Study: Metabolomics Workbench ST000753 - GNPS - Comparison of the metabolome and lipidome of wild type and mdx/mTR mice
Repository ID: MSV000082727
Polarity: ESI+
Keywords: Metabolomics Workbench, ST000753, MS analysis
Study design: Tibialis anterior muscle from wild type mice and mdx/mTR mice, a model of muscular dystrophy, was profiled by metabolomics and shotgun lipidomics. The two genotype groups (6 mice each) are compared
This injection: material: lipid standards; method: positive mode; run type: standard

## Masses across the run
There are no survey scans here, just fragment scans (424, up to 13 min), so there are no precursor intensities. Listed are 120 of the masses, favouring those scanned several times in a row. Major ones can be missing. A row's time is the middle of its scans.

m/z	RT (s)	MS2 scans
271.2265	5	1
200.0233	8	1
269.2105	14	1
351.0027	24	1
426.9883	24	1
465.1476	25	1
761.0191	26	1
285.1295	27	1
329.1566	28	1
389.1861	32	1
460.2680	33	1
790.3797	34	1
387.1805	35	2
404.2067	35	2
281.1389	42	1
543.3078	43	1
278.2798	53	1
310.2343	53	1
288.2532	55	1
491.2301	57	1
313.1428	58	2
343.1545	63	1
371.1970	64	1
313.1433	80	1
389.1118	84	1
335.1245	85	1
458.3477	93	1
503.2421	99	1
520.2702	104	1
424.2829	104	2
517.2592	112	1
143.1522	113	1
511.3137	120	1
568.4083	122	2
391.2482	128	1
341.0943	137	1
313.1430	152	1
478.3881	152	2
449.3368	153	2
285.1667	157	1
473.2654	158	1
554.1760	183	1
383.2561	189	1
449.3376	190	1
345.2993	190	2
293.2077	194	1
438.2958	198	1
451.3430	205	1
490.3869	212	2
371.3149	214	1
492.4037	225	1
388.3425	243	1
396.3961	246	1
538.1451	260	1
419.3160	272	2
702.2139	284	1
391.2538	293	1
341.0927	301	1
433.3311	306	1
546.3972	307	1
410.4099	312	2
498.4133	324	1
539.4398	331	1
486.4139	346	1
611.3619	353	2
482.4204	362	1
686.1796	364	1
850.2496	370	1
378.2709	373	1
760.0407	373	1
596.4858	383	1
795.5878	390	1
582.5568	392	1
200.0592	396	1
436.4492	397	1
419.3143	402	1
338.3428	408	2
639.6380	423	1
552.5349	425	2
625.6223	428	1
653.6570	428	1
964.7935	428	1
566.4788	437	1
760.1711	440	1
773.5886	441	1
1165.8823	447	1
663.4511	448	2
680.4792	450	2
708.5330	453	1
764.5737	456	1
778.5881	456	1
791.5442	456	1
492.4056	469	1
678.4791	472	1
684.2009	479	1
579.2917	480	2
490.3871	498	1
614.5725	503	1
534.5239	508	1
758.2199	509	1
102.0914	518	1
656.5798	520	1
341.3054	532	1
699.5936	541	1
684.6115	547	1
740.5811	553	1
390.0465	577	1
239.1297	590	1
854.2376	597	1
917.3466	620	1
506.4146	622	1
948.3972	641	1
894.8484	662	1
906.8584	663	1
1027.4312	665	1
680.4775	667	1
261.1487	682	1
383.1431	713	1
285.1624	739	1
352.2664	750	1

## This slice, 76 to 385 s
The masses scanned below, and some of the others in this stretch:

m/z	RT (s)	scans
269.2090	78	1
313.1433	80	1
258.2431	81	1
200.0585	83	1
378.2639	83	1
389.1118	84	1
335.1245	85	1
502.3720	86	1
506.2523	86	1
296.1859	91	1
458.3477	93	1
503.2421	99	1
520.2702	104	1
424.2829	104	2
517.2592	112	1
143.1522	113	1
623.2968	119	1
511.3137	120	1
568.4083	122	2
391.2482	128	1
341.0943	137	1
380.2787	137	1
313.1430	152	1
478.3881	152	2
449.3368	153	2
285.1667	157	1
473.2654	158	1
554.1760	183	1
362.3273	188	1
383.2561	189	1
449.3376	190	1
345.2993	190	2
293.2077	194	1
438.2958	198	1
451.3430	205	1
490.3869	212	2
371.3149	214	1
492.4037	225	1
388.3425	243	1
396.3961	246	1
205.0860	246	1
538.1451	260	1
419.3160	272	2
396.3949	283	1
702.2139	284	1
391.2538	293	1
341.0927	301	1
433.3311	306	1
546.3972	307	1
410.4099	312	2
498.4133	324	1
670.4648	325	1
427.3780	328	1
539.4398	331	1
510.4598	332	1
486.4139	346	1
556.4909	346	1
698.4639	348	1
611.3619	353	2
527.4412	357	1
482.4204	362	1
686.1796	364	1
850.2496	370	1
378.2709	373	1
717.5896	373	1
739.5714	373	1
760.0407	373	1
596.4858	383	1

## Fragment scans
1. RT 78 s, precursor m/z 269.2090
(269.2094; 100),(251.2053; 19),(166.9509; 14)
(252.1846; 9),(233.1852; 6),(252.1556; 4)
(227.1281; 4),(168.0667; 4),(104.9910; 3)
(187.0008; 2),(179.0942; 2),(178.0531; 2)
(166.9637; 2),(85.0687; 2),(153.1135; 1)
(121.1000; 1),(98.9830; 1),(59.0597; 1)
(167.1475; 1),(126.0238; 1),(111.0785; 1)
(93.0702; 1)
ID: Fragments with one fitting formula: 153.1135 C7H13N4+.

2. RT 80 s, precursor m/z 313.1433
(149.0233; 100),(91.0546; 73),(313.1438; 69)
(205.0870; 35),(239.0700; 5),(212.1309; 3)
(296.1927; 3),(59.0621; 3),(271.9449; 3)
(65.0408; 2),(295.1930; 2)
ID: [M+H]+ of C19H20O4; probably Benzyl butyl phthalate, CCCCOC(=O)c1ccccc1C(=O)OCc1ccccc1 or a near isomer. Estimated probability 0.81. Class: Benzene and substituted derivatives.
Peaks:
  91.0546 C7H7+
  149.0233 C8H5O3+ loss of C11H16O
  205.0870 C12H13O3+ loss of C7H8O
  239.0700 C15H11O3+ loss of C4H10O
  313.1438 C19H21O4+ (precursor)
Ranked candidates for C19H20O4 [M+H]+:
  Benzyl butyl phthalate, CCCCOC(=O)c1ccccc1C(=O)OCc1ccccc1, p=45%
  none of these, p=55%

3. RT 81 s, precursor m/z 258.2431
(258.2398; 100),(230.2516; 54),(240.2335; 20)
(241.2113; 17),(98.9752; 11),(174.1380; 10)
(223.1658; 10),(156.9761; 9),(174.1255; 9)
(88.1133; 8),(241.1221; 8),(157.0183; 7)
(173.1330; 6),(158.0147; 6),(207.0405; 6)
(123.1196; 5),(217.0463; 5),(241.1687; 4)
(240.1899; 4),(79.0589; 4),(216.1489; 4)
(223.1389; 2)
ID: Neutral losses: H2O to 240.2335.

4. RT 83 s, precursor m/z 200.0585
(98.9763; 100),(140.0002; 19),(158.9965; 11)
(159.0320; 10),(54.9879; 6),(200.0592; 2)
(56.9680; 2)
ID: Reads as calcium adduct ion (CaC7H14NO3+). Estimated probability 0.58.

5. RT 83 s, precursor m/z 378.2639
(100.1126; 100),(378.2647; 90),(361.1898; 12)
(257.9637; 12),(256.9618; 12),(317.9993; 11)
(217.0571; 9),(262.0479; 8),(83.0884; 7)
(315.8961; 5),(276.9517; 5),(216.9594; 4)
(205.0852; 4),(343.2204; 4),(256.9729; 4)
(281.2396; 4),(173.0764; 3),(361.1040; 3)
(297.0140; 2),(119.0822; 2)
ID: Best ion formula, uncertain: C22H36NO4+. Estimated probability 0.84.
Peaks:
  100.1126 C6H14N+
  205.0852 C12H13O3+ loss of C10H23NO
  378.2647 C22H36NO4+ (precursor)

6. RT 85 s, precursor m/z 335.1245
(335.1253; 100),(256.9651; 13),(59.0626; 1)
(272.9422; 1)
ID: The ion is C19H20NaO4+. Another ion of the same compound would help confirm this.

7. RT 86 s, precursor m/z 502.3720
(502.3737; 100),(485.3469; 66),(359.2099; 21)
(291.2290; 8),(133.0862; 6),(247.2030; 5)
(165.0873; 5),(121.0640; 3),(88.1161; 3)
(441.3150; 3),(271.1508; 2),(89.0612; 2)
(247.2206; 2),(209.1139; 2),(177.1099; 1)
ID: [M+NH4]+ of C27H48O7; a weak lead is CCCCCCCCCc1ccc(OCCOCCOCCOCCOCCOCCO)cc1 or something close to it. This scan alone may not settle the call. Estimated probability 0.51.
Peaks:
  121.0640 C8H9O+
  485.3469 C27H49O7+ loss of NH3
  502.3737 C27H52NO7+ (precursor)
Ranked candidates for C27H48O7 [M+NH4]+:
  CCCCCCCCCc1ccc(OCCOCCOCCOCCOCCOCCO)cc1, p=30%
  CCCCCCC(C)(C)c1ccc(OCCOCCOCCOCCOCCOCCO)cc1, p=4%
  CCC(C)CCC(CC)c1ccc(OCCOCCOCCOCCOCCOCCO)cc1, p=4%
  CCCCCC(C)(CC)c1ccc(OCCOCCOCCOCCOCCOCCO)cc1, p=3%
  none of these, p=59%

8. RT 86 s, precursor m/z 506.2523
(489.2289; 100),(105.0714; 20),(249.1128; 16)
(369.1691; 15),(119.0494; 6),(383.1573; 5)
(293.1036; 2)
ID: Best ion formula, uncertain: C30H36NO6+. Estimated probability 0.57.
Peaks:
  119.0494 C8H7O+
  249.1128 C14H17O4+
  369.1691 C22H25O5+ loss of C8H11NO
  489.2289 C30H33O6+ loss of NH3

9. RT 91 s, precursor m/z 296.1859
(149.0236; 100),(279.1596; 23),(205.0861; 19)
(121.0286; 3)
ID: [M+NH4]+ of C16H22O4; probably Dibutyl phthalate, CCCCOC(=O)c1ccccc1C(=O)OCCCC or a near isomer. Estimated probability 0.90. Class: Benzene and substituted derivatives.
Peaks:
  149.0236 C8H5O3+
  279.1596 C16H23O4+ loss of NH3
Ranked candidates for C16H22O4 [M+NH4]+:
  Dibutyl phthalate, CCCCOC(=O)c1ccccc1C(=O)OCCCC, p=45%
  Diisobutyl phthalate, CC(C)COC(=O)c1ccccc1C(=O)OCC(C)C, p=3%
  none of these, p=52%

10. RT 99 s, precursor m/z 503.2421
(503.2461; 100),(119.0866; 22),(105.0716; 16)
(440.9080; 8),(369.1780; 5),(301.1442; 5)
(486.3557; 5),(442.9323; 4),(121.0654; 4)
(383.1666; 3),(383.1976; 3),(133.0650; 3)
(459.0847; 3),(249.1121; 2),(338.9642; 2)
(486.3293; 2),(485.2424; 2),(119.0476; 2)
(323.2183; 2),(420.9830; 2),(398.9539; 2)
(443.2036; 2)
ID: Fragments with one fitting formula: 121.0654 C8H9O+, 119.0866 C9H11+.

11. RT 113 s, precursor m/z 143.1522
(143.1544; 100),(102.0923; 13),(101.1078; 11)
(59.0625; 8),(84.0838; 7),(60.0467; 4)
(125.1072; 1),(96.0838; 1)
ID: Unknown.

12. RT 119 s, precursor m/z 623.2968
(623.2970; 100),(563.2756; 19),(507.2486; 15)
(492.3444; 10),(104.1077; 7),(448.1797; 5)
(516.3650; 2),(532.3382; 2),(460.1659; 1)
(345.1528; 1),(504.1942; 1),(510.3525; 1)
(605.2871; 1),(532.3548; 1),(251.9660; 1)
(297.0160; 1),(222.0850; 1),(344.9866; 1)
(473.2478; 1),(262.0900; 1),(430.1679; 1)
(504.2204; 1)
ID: Neutral losses: C2H4O2 to 563.2756. Fragments with one fitting formula: 104.1077 C5H14NO+. Often a marker: 104.1077 (choline); isomers are possible.

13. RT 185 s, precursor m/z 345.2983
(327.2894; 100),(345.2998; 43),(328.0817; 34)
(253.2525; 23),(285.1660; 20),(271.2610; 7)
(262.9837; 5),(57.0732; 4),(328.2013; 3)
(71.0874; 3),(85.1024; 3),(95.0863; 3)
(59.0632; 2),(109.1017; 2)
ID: A weak lead: MG 17:0, C20H40O4, [M+H]+. Estimated probability 0.54.
Peaks:
  253.2525 C17H33O+ loss of C3H8O3
  327.2894 C20H39O3+ loss of H2O
  345.2998 C20H41O4+ (precursor)

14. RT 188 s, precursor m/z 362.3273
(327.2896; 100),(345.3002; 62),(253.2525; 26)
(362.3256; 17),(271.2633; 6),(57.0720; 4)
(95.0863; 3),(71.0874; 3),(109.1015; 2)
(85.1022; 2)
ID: Comes out with scan 13, and the two masses fit one molecule, C20H40O4, as [M+H]+ there and [M+NH4]+ here. Probably MG 17:0, C20H40O4, as [M+NH4]+. Estimated probability 0.83.
Peaks:
  253.2525 C17H33O+
  271.2633 C17H35O2+ loss of C3H9NO2
  327.2896 C20H39O3+ loss of H2O + NH3
  345.3002 C20H41O4+ loss of NH3
  362.3256 C20H44NO4+ (precursor)

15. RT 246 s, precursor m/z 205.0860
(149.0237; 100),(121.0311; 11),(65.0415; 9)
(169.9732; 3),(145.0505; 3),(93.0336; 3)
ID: [M+H-H2O]+ of C12H14O4; probably Monobutyl phthalate, CCCCOC(=O)c1ccccc1C(=O)O or a near isomer. Estimated probability 0.81.
Peaks:
  149.0237 C8H5O3+ loss of C4H8
Ranked candidates for C12H14O4 [M+H-H2O]+:
  Monobutyl phthalate, CCCCOC(=O)c1ccccc1C(=O)O, p=39%
  none of these, p=61%

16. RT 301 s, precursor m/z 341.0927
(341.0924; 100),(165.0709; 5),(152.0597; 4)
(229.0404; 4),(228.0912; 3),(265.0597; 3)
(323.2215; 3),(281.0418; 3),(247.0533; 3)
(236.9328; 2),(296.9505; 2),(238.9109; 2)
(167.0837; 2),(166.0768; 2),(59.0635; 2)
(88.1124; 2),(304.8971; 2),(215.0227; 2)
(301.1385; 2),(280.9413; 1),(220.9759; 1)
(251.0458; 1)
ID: Ion C19H18O4P+, likely [M+H]+ of C19H17O4P; structure open.

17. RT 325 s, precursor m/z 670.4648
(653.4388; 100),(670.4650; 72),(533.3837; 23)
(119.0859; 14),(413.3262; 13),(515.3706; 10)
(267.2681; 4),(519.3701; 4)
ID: Ion C40H64NO7+, likely [M+NH4]+ of C40H60O7; structure open. Estimated probability 0.79.
Peaks:
  119.0859 C9H11+
  267.2681 C18H35O+
  413.3262 C24H45O5+
  515.3706 C32H51O5+ loss of C8H13NO2
  533.3837 C32H53O6+ loss of C8H11NO
  653.4388 C40H61O7+ loss of NH3
  670.4650 C40H64NO7+ (precursor)

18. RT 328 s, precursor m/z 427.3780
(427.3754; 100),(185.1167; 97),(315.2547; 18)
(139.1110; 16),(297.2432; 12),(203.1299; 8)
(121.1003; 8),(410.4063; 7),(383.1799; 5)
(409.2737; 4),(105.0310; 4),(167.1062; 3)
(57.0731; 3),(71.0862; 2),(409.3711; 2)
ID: Candidate ion formulas, none certain: C26H51O4+ 0.92. Top candidate: [M+H]+ of C26H50O4. Under C26H51O4+: peaks explained: 315.2547 C18H35O4+, 297.2432 C18H33O3+, 185.1167 C10H17O3+, 139.1110 C9H15O+, 121.1003 C9H13+.

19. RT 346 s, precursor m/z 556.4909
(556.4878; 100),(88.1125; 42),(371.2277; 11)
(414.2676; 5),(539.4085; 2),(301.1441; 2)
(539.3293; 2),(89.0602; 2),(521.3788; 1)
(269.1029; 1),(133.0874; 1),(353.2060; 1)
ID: Candidate ion formulas, none certain: C33H66NO5+ 0.20. Fragments with one fitting formula: 88.1125 C5H14N+.

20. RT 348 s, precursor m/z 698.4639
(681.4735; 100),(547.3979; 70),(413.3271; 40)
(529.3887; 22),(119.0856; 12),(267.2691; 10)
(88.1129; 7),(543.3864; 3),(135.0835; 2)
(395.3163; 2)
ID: Fragments with one fitting formula: 119.0856 C9H11+, 88.1129 C5H14N+.

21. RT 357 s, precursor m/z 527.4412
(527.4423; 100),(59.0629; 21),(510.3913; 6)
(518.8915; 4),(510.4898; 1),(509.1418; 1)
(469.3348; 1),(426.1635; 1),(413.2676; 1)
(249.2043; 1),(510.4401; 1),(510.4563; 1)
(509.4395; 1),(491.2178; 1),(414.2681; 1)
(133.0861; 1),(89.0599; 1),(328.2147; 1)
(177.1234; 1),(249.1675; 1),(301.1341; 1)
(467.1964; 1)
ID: Best ion formula, uncertain: C30H59N2O5+. Another ion of the same compound would help confirm this.

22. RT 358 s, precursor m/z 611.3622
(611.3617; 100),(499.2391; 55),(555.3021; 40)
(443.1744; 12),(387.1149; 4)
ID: Best ion formula, uncertain: C40H52O3P+. Estimated probability 0.66. Class: Benzene and substituted derivatives.
Peaks:
  387.1149 C24H20O3P+
  499.2391 C32H36O3P+ loss of C8H16
  555.3021 C36H44O3P+ loss of C4H8
  611.3617 C40H52O3P+ (precursor)
Ranked candidates for C40H51O3P [M+H]+:
  CC(C)(C)c1ccc(OP(Oc2ccc(-c3ccccc3)cc2)Oc2ccc(C(C)(C)C)cc2C(C)(C)C)c(C(C)(C)C)c1 (in silico), p=10%
  none of these, p=90%

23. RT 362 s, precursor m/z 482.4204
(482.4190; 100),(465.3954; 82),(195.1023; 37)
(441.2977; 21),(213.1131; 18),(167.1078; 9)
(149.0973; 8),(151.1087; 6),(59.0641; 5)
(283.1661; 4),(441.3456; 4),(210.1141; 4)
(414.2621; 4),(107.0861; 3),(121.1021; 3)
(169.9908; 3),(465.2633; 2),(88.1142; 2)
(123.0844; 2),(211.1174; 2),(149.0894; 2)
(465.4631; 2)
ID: Candidate ion formulas, none certain: C29H56NO4+ 0.89. Under C29H56NO4+: assigned ions: 465.3954 C29H53O4+, 213.1131 C11H17O4+, 195.1023 C11H15O3+, 167.1078 C10H15O2+. Neutral losses: NH3 to 465.3954.

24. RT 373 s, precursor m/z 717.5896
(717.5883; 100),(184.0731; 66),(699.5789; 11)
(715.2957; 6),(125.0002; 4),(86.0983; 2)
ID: [M+H]+ of SM 35:1;O2, C40H81N2O6P (rule-based lipid annotation). Only the total of carbons and double bonds is known.
Peaks:
  125.0002 C2H6O4P+
  184.0731 C5H15NO4P+
  699.5789 C40H80N2O5P+ loss of H2O
  717.5883 C40H82N2O6P+ (precursor)

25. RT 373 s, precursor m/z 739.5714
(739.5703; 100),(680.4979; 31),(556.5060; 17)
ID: Elutes with scan 24, and together they fit one molecule, C40H81N2O6P, as [M+H]+ there and [M+Na]+ here. The ion is then C40H81N2NaO6P+.
Peaks:
  556.5060 C35H67NNaO2+ loss of C5H14NO4P
  680.4979 C37H72NNaO6P+ loss of C3H9N
  739.5703 C40H81N2NaO6P+ (precursor)

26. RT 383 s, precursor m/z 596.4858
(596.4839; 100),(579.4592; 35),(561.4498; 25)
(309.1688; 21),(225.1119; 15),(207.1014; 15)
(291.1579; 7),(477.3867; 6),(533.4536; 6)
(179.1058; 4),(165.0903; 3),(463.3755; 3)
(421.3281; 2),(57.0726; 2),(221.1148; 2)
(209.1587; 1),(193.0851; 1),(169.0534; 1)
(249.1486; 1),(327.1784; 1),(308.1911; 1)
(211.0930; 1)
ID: Candidate ion formulas, none certain: C33H67NNaO6+ 0.11. Neutral losses: NH3 to 579.4592, H2O + NH3 to 561.4498.

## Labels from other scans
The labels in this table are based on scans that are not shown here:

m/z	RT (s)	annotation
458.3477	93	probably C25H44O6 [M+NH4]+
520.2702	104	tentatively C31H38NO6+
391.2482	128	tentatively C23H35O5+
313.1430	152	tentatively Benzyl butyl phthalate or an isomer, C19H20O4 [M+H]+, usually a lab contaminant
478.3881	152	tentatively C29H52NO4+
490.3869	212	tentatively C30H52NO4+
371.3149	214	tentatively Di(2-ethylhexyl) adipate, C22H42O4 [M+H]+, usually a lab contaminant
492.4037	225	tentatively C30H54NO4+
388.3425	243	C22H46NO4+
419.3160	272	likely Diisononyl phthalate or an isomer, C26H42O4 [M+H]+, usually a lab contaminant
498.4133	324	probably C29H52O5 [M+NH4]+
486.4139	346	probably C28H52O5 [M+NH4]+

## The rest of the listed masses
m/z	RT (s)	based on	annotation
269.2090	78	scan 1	not assigned
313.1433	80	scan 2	likely Benzyl butyl phthalate or an isomer, C19H20O4 [M+H]+, usually a lab contaminant
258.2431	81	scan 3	not assigned
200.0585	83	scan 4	probably a calcium adduct ion
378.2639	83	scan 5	tentatively C22H36NO4+
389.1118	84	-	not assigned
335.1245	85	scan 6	probably C19H20NaO4+
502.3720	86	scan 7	tentatively CCCCCCCCCc1ccc(OCCOCCOCCOCCOCCOCCO)cc1 or an isomer, C27H48O7 [M+NH4]+, usually a lab contaminant
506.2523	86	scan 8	tentatively C30H36NO6+
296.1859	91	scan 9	likely Dibutyl phthalate or an isomer, C16H22O4 [M+NH4]+, usually a lab contaminant
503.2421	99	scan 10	not assigned
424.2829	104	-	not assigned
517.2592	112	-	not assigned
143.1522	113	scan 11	not assigned
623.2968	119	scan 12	not assigned
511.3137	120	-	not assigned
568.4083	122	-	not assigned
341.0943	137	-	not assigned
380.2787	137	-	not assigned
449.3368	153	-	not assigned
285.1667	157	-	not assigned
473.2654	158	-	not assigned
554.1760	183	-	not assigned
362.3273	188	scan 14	likely MG 17:0, C20H40O4 [M+NH4]+
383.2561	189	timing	probably [M+K]+ of the molecule that gives 362.3273 (likely MG 17:0)
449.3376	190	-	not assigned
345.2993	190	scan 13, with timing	probably [M+H]+ of the molecule that gives 362.3273 (likely MG 17:0)
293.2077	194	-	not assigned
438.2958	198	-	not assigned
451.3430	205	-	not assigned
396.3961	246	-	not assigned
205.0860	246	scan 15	likely Monobutyl phthalate or an isomer, C12H14O4 [M+H-H2O]+, usually a lab contaminant
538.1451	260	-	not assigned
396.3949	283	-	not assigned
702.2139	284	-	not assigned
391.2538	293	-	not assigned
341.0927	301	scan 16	probably C19H17O4P [M+H]+
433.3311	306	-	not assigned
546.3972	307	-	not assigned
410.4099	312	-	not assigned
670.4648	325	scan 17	probably C40H60O7 [M+NH4]+
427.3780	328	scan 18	not assigned
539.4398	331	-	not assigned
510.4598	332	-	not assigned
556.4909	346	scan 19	not assigned
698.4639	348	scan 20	not assigned
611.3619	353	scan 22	tentatively C40H52O3P+
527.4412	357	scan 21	tentatively C30H59N2O5+
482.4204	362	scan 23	not assigned
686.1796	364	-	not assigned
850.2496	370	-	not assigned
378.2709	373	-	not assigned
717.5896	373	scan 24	SM 35:1;O2, C40H81N2O6P [M+H]+
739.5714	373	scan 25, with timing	probably [M+Na]+ of the molecule that gives 717.5896 (SM 35:1;O2)
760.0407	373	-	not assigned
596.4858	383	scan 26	not assigned

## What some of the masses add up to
- At 188 s, 3 masses probably come from one molecule, likely MG 17:0 (C20H40O4): 362.3273 [M+NH4]+, 345.2993 [M+H]+ and 383.2561 [M+K]+.
- At 373 s, 2 masses probably come from one molecule, SM 35:1;O2 (C40H81N2O6P): 717.5896 [M+H]+ and 739.5714 [M+Na]+.